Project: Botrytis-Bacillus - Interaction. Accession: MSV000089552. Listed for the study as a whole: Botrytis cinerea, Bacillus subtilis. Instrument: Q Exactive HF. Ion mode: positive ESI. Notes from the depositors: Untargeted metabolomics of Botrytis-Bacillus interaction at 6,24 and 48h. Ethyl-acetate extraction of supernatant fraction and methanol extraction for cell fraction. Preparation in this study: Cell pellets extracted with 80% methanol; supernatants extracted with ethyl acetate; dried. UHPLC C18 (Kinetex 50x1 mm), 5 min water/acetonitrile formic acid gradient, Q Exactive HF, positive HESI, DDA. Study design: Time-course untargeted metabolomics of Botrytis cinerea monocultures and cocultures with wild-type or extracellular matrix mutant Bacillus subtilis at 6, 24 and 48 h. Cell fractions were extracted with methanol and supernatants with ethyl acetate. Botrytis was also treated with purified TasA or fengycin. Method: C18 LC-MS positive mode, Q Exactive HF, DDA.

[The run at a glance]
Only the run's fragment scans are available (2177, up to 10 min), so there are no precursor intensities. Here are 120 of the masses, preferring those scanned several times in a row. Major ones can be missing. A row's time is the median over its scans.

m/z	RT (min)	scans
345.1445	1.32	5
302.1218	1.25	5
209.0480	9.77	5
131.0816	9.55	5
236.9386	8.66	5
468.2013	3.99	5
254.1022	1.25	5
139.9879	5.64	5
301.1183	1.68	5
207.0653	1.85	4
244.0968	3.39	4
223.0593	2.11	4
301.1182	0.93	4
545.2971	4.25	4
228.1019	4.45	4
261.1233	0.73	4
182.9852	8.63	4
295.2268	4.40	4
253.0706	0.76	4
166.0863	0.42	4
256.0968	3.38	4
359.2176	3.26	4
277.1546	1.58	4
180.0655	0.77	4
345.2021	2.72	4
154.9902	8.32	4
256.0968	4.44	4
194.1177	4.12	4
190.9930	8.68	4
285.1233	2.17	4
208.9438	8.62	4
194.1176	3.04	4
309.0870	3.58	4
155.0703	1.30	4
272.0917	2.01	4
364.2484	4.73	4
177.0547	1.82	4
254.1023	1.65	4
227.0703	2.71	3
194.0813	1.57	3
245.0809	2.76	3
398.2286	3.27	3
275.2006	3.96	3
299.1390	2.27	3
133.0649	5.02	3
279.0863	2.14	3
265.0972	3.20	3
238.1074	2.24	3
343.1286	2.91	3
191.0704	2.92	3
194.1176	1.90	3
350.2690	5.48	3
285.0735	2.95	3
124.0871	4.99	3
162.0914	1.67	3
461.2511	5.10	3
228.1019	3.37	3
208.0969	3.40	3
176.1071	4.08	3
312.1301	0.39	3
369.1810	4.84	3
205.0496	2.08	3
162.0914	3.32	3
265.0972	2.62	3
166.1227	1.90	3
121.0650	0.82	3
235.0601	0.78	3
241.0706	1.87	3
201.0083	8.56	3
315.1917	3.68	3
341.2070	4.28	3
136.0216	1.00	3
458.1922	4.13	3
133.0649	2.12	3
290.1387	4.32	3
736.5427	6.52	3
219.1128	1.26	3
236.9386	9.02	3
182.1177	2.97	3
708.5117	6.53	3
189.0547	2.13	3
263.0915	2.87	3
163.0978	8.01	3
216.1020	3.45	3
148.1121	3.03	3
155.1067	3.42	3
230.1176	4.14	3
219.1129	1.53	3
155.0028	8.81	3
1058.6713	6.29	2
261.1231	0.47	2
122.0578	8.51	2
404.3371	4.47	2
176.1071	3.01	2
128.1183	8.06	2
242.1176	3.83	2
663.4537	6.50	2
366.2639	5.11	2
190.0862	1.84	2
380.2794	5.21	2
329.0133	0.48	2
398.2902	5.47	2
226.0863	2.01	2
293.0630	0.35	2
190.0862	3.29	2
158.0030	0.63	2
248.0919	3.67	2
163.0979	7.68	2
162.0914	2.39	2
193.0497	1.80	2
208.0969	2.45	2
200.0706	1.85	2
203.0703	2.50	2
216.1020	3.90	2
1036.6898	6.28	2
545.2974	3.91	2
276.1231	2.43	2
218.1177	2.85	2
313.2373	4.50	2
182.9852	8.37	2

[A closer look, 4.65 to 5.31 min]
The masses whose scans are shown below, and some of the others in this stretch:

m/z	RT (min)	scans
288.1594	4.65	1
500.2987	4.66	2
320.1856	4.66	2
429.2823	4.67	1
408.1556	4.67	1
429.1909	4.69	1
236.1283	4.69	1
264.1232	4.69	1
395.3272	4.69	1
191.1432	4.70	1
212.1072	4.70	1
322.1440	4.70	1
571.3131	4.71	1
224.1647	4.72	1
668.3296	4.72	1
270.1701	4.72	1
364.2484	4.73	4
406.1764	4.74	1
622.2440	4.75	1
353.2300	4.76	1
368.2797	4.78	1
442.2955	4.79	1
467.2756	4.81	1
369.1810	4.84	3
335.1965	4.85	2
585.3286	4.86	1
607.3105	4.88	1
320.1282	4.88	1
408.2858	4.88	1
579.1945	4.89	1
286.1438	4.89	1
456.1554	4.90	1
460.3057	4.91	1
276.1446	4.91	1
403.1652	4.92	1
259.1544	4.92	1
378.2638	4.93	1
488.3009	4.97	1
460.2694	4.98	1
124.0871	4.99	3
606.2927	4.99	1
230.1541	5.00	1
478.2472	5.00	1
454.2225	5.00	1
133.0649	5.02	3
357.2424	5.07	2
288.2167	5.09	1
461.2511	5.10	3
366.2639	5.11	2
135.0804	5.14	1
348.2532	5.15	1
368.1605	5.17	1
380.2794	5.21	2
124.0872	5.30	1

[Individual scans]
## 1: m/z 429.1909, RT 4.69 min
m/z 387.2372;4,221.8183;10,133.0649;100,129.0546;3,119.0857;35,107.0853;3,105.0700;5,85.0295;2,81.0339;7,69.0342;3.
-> Ion formula probably C24H29O7+. Estimated probability 0.88.
Peaks:
- 81.0339 C5H5O+
- 105.0700 C8H9+
- 119.0857 C9H11+
- 133.0649 C9H9O+

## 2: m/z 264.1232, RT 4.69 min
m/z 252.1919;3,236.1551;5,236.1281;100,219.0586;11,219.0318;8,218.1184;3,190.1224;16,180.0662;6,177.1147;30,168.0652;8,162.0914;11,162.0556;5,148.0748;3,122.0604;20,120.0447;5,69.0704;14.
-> Composition C14H18NO4+; not identified further. Estimated probability 0.99.
Peaks:
- 69.0704 C5H9+ (C9H9NO4 lost)
- 120.0447 C7H6NO+ (C7H12O3 lost)
- 122.0604 C7H8NO+ (C7H10O3 lost)
- 162.0556 C9H8NO2+ (C5H10O2 lost)
- 162.0914 C10H12NO+ (C4H6O3 lost)
- 168.0652 C8H10NO3+ (C6H8O lost)
- 180.0662 C9H10NO3+ (C5H8O lost)
- 190.1224 C12H16NO+ (C2H2O3 lost)
- 236.1281 C13H18NO3+ (CO lost)
Candidates for C14H17NO4 [M+H]+, with the chance of each:
- 2-(2,2-diethyl-3-oxo-1,4-benzoxazin-4-yl)acetic acid, CCC1(CC)Oc2ccccc2N(CC(=O)O)C1=O 0.10
- not listed 0.90

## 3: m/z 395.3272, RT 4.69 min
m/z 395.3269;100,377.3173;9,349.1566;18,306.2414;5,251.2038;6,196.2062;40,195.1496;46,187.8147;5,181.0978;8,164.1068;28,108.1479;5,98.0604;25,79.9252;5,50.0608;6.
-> Composition C23H43N2O3+; not identified further. Estimated probability 0.98.
Peaks:
- 98.0604 C5H8NO+
- 164.1068 C10H14NO+
- 181.0978 C9H13N2O2+
- 195.1496 C11H19N2O+
- 196.2062 C13H26N+ (C10H17NO3 lost)
- 377.3173 C23H41N2O2+ (H2O lost)
- 395.3269 precursor
Candidates for C23H42N2O3 [M+H]+, with the chance of each:
- CN1C(=O)C2(CC(C)(C)N(O)C(C)(C)C2)OC12CCCCCCCCCCC2 (in silico) 0.12
- not listed 0.88

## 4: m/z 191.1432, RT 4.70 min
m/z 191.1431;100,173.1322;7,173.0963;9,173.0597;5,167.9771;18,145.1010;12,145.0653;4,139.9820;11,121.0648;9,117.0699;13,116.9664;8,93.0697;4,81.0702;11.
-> Composition C13H19O+; not identified further. Estimated probability 0.95.
Peaks:
- 81.0702 C6H9+ (C7H10O lost)
- 93.0697 C7H9+ (C6H10O lost)
- 117.0699 C9H9+ (C4H10O lost)
- 121.0648 C8H9O+ (C5H10 lost)
- 145.1010 C11H13+ (C2H6O lost)
- 173.1322 C13H17+ (H2O lost)
- 191.1431 precursor

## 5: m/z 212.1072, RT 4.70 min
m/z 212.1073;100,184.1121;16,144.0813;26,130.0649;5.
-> C14H14NO+; most likely C14H13NO as [M+H]+. No structure assigned. Estimated probability 0.90.
Peaks:
- 130.0649 C9H8N+ (C5H6O lost)
- 144.0813 C10H10N+ (C4H4O lost)
- 184.1121 C13H14N+ (CO lost)
- 212.1073 precursor
Candidates for C14H13NO [M+H]+, with the chance of each:
- 9-methyl-3-methylidene-1,2-dihydrocarbazol-4-one, C=C1CCc2c(c3ccccc3n2C)C1=O 0.40
- 10-methyl-3-methylidene-1,2-dihydropyrido[1,2-a]indol-4-one, C=C1CCc2c(C)c3ccccn3c2C1=O 0.06
- not listed 0.54

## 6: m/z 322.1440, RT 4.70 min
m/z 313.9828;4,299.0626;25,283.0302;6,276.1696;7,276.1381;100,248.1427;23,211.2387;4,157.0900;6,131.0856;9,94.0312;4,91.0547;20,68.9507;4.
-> C20H20NO3+; most likely C20H19NO3 as [M+H]+. No structure assigned. Estimated probability 0.94.
Peaks:
- 91.0547 C7H7+
- 131.0856 C10H11+ (C10H9NO3 lost)
- 276.1381 C19H18NO+ (CH2O2 lost)

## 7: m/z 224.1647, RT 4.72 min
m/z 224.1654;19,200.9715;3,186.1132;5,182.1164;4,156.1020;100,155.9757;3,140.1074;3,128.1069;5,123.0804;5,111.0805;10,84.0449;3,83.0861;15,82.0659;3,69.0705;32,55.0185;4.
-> Composition C13H22NO2+; not identified further. Estimated probability 1.00.
Peaks:
- 69.0705 C5H9+ (C8H13NO2 lost)
- 83.0861 C6H11+ (C7H11NO2 lost)
- 111.0805 C7H11O+ (C6H11NO lost)
- 123.0804 C8H11O+ (C5H11NO lost)
- 128.1069 C7H14NO+ (C6H8O lost)
- 156.1020 C8H14NO2+ (C5H8 lost)
- 224.1654 precursor

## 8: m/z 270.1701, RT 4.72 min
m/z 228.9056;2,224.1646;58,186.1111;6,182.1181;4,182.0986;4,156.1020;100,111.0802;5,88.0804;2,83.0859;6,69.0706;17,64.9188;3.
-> C14H24NO4+; most likely C14H23NO4 as [M+H]+. No structure assigned. Estimated probability 0.96. Class: Carboxylic acids and derivatives.
Peaks:
- 69.0706 C5H9+
- 83.0859 C6H11+ (C8H13NO4 lost)
- 111.0802 C7H11O+ (C7H13NO3 lost)
- 156.1020 C8H14NO2+ (C6H10O2 lost)
- 182.1181 C10H16NO2+ (C4H8O2 lost)
- 224.1646 C13H22NO2+ (CH2O2 lost)

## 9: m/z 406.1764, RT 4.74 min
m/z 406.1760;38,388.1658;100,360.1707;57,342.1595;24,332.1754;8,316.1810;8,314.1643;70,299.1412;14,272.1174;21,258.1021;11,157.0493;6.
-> Ion formula probably C23H24N3O4+. Estimated probability 0.65.
Peaks:
- 157.0493 C7H9O4+
- 316.1810 C21H22N3+ (C2H2O4 lost)
- 360.1707 C22H22N3O2+ (CH2O2 lost)
- 388.1658 C23H22N3O3+ (H2O lost)
- 406.1760 precursor

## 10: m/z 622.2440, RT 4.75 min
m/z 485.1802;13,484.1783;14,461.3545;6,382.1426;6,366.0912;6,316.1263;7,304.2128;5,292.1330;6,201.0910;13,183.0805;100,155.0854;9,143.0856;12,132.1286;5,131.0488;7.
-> Small ions: 155.0854 C12H11+, 143.0856 C11H11+.

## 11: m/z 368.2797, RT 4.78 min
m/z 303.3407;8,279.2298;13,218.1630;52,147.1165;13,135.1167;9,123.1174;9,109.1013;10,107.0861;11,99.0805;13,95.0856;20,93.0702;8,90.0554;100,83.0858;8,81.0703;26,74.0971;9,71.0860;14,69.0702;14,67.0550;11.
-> Composition C21H38NO4+; not identified further. Estimated probability 1.00. Class: Carboxylic acids and derivatives.
Peaks:
- 67.0550 C5H7+
- 69.0702 C5H9+
- 71.0860 C5H11+
- 74.0971 C4H12N+
- 81.0703 C6H9+
- 83.0858 C6H11+
- 90.0554 C3H8NO2+
- 93.0702 C7H9+
- 95.0856 C7H11+
- 99.0805 C6H11O+
- 107.0861 C8H11+
- 109.1013 C8H13+
- 123.1174 C9H15+
- 135.1167 C10H15+
- 147.1165 C11H15+

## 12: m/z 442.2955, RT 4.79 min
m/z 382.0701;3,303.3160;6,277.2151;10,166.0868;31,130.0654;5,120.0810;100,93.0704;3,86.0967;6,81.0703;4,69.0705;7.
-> C27H40NO4+; most likely C27H39NO4 as [M+H]+. No structure assigned. Estimated probability 0.87. Class: Carboxylic acids and derivatives.
Peaks:
- 69.0705 C5H9+
- 81.0703 C6H9+
- 86.0967 C5H12N+
- 120.0810 C8H10N+
- 130.0654 C9H8N+
- 166.0868 C9H12NO2+

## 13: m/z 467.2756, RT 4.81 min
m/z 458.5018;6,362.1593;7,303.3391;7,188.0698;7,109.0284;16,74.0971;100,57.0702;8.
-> Tentative formulas, best first: C24H39N2O7+, score 0.19. Small ions: 109.0284 C6H5O2+, 74.0971 C4H12N+, 57.0702 C4H9+.

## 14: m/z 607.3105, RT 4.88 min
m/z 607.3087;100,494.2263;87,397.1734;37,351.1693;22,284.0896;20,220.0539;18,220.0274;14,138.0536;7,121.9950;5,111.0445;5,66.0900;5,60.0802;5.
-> Tentative formulas, best first: C31H44N4NaO7+, score 0.08. Small ions: 111.0445 C6H7O2+.

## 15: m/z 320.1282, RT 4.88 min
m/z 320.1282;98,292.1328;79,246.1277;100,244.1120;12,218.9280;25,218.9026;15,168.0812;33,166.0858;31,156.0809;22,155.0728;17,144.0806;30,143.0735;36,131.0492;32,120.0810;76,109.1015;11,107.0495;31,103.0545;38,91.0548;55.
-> Composition C20H18NO3+; not identified further. Estimated probability 0.98.
Peaks:
- 91.0548 C7H7+
- 103.0545 C8H7+
- 107.0495 C7H7O+
- 120.0810 C8H10N+
- 131.0492 C9H7O+ (C11H11NO2 lost)
- 143.0735 C10H9N+•
- 144.0806 C10H10N+ (C10H8O3 lost)
- 155.0728 C11H9N+•
- 156.0809 C11H10N+ (C9H8O3 lost)
- 166.0858 C9H12NO2+ (C11H6O lost)
- 168.0812 C12H10N+ (C8H8O3 lost)
- 244.1120 C18H14N+ (C2H4O3 lost)
- 246.1277 C18H16N+ (C2H2O3 lost)
- 292.1328 C19H18NO2+ (CO lost)
- 320.1282 precursor

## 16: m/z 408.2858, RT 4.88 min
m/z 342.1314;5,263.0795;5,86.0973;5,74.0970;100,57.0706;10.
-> Tentative formulas, best first: C22H38N3O4+, score 0.18. Small ions: 74.0970 C4H12N+.

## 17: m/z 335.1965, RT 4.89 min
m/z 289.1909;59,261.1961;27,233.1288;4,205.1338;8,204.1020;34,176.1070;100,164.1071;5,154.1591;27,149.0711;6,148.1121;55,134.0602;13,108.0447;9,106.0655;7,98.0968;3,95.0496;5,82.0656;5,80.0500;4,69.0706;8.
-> C18H27N2O4+; most likely C18H26N2O4 as [M+H]+. No structure assigned. Estimated probability 0.86. Class: Carboxylic acids and derivatives.
Peaks:
- 69.0706 C5H9+
- 82.0656 C5H8N+
- 95.0496 C6H7O+
- 106.0655 C7H8N+
- 108.0447 C6H6NO+
- 134.0602 C8H8NO+
- 148.1121 C10H14N+ (C8H13NO4 lost)
- 149.0711 C8H9N2O+ (C10H18O3 lost)
- 154.1591 C10H20N+ (C8H7NO4 lost)
- 164.1071 C10H14NO+ (C8H13NO3 lost)
- 176.1070 C11H14NO+ (C7H13NO3 lost)
- 204.1020 C12H14NO2+ (C6H13NO2 lost)
- 205.1338 C12H17N2O+ (C6H10O3 lost)
- 233.1288 C13H17N2O2+ (C5H10O2 lost)
- 261.1961 C16H25N2O+ (C2H2O3 lost)
- 289.1909 C17H25N2O2+ (CH2O2 lost)

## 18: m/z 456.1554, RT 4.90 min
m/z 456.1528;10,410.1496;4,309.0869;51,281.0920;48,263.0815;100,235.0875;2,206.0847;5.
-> C26H22N3O5+; most likely C26H21N3O5 as [M+H]+. No structure assigned. Estimated probability 0.90.
Peaks:
- 263.0815 C16H11N2O2+ (C10H11NO3 lost)
- 281.0920 C16H13N2O3+ (C10H9NO2 lost)
- 309.0869 C17H13N2O4+ (C9H9NO lost)
- 410.1496 C25H20N3O3+ (CH2O2 lost)
- 456.1528 precursor
Candidates for C26H21N3O5 [M+H]+, with the chance of each:
- O=C(NC(Cc1ccccc1)C(=O)O)c1cc2c([nH]c3ccccc32)c(-c2ccc(CO)o2)n1 (in silico) 0.21
- not listed 0.79

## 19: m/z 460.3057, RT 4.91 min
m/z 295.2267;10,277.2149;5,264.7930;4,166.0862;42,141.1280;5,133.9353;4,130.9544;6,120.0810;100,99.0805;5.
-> C27H42NO5+; most likely C27H41NO5 as [M+H]+. No structure assigned. Estimated probability 0.91. Class: Carboxylic acids and derivatives.
Peaks:
- 99.0805 C6H11O+
- 120.0810 C8H10N+
- 141.1280 C9H17O+
- 166.0862 C9H12NO2+
- 295.2267 C18H31O3+ (C9H11NO2 lost)

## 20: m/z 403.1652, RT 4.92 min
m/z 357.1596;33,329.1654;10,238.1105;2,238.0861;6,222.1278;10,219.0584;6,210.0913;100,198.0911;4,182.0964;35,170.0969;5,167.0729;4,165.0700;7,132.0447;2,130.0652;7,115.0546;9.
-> C24H23N2O4+; most likely C24H22N2O4 as [M+H]+. No structure assigned. Estimated probability 0.86. Class: Carboxylic acids and derivatives.
Peaks:
- 115.0546 C9H7+
- 130.0652 C9H8N+
- 165.0700 C13H9+
- 170.0969 C12H12N+
- 182.0964 C13H12N+
- 198.0911 C13H12NO+
- 210.0913 C14H12NO+ (C10H11NO3 lost)
- 222.1278 C16H16N+ (C8H7NO4 lost)
- 238.0861 C15H12NO2+ (C9H11NO2 lost)
- 329.1654 C22H21N2O+ (C2H2O3 lost)
- 357.1596 C23H21N2O2+ (CH2O2 lost)

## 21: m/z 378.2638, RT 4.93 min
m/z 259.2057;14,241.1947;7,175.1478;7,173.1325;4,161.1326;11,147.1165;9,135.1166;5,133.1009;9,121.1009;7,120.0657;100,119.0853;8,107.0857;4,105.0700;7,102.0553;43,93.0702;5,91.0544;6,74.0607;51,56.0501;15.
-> Composition C22H36NO4+; not identified further. Estimated probability 1.00. Class: Carboxylic acids and derivatives.
Peaks:
- 56.0501 C3H6N+
- 74.0607 C3H8NO+
- 91.0544 C7H7+
- 93.0702 C7H9+
- 102.0553 C4H8NO2+
- 105.0700 C8H9+
- 107.0857 C8H11+
- 119.0853 C9H11+
- 120.0657 C4H10NO3+
- 121.1009 C9H13+
- 133.1009 C10H13+
- 135.1166 C10H15+
- 147.1165 C11H15+
- 161.1326 C12H17+
- 173.1325 C13H17+
- 175.1478 C13H19+
- 241.1947 C18H25+ (C4H11NO4 lost)
- 259.2057 C18H27O+ (C4H9NO3 lost)

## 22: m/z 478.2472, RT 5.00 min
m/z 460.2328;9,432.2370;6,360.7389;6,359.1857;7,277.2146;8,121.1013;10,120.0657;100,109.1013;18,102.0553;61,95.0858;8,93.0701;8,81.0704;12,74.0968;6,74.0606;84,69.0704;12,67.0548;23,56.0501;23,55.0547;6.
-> Tentative formulas, best first: C22H40NO8S+, score 0.59. The first would be C22H39NO8S as [M+H]+. Assuming C22H40NO8S+: fragment formulas: 359.1857 C21H27O5+, 121.1013 C9H13+, 120.0657 C4H10NO3+, 109.1013 C8H13+, 102.0553 C4H8NO2+, 95.0858 C7H11+, 93.0701 C7H9+, 81.0704 C6H9+, 74.0968 C4H12N+, 74.0606 C3H8NO+, 69.0704 C5H9+, 67.0548 C5H7+, 56.0501 C3H6N+, 55.0547 C4H7+.

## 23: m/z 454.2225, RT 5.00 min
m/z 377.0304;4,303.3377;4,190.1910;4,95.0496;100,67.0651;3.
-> Tentative formulas, best first: C26H32NO6+, score 0.59. The first would be C26H31NO6 as [M+H]+. Small ions: 95.0496 C6H7O+.

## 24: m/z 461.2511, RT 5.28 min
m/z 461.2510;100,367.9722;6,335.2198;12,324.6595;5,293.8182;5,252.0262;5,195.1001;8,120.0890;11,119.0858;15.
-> Ion formula probably C24H38NaO7+. Estimated probability 0.68.
Peaks:
- 119.0858 C9H11+
- 195.1001 C9H16NaO3+
- 335.2198 C18H32NaO4+ (C6H6O3 lost)
- 461.2510 precursor

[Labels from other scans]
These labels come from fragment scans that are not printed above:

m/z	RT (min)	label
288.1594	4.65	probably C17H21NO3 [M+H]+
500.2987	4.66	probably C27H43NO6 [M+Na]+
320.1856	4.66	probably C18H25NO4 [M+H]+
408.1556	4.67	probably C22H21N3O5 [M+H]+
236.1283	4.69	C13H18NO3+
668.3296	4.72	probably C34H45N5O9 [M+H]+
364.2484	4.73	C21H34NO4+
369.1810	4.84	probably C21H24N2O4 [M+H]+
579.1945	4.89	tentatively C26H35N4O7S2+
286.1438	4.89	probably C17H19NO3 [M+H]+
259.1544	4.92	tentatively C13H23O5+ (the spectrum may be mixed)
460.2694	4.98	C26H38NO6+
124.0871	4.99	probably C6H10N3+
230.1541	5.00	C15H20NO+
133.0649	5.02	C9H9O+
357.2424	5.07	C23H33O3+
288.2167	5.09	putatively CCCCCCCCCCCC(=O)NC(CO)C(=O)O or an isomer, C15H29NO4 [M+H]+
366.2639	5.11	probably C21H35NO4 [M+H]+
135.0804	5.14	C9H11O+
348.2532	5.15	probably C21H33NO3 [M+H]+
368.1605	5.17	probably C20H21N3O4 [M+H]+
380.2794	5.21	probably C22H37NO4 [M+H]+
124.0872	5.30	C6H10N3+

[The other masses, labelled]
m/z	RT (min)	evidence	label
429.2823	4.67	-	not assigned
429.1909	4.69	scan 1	tentatively C24H29O7+
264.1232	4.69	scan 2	C14H18NO4+
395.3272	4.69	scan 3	C23H43N2O3+
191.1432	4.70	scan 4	C13H19O+
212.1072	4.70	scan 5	probably C14H13NO [M+H]+
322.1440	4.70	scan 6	probably C20H19NO3 [M+H]+
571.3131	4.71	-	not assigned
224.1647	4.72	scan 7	C13H22NO2+
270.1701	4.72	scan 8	probably C14H23NO4 [M+H]+
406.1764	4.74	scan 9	tentatively C23H24N3O4+
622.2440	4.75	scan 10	not assigned
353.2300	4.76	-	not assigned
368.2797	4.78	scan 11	C21H38NO4+
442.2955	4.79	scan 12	probably C27H39NO4 [M+H]+
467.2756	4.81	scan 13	not assigned
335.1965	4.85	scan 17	probably C18H26N2O4 [M+H]+
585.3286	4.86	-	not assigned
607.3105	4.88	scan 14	not assigned
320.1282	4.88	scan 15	C20H18NO3+
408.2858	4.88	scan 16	not assigned
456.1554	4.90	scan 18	probably C26H21N3O5 [M+H]+
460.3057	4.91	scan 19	probably C27H41NO5 [M+H]+
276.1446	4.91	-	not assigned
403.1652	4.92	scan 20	probably C24H22N2O4 [M+H]+
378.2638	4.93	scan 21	C22H36NO4+
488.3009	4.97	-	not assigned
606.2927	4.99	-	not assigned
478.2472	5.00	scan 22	not assigned
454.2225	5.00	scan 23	not assigned
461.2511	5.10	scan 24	tentatively C24H38NaO7+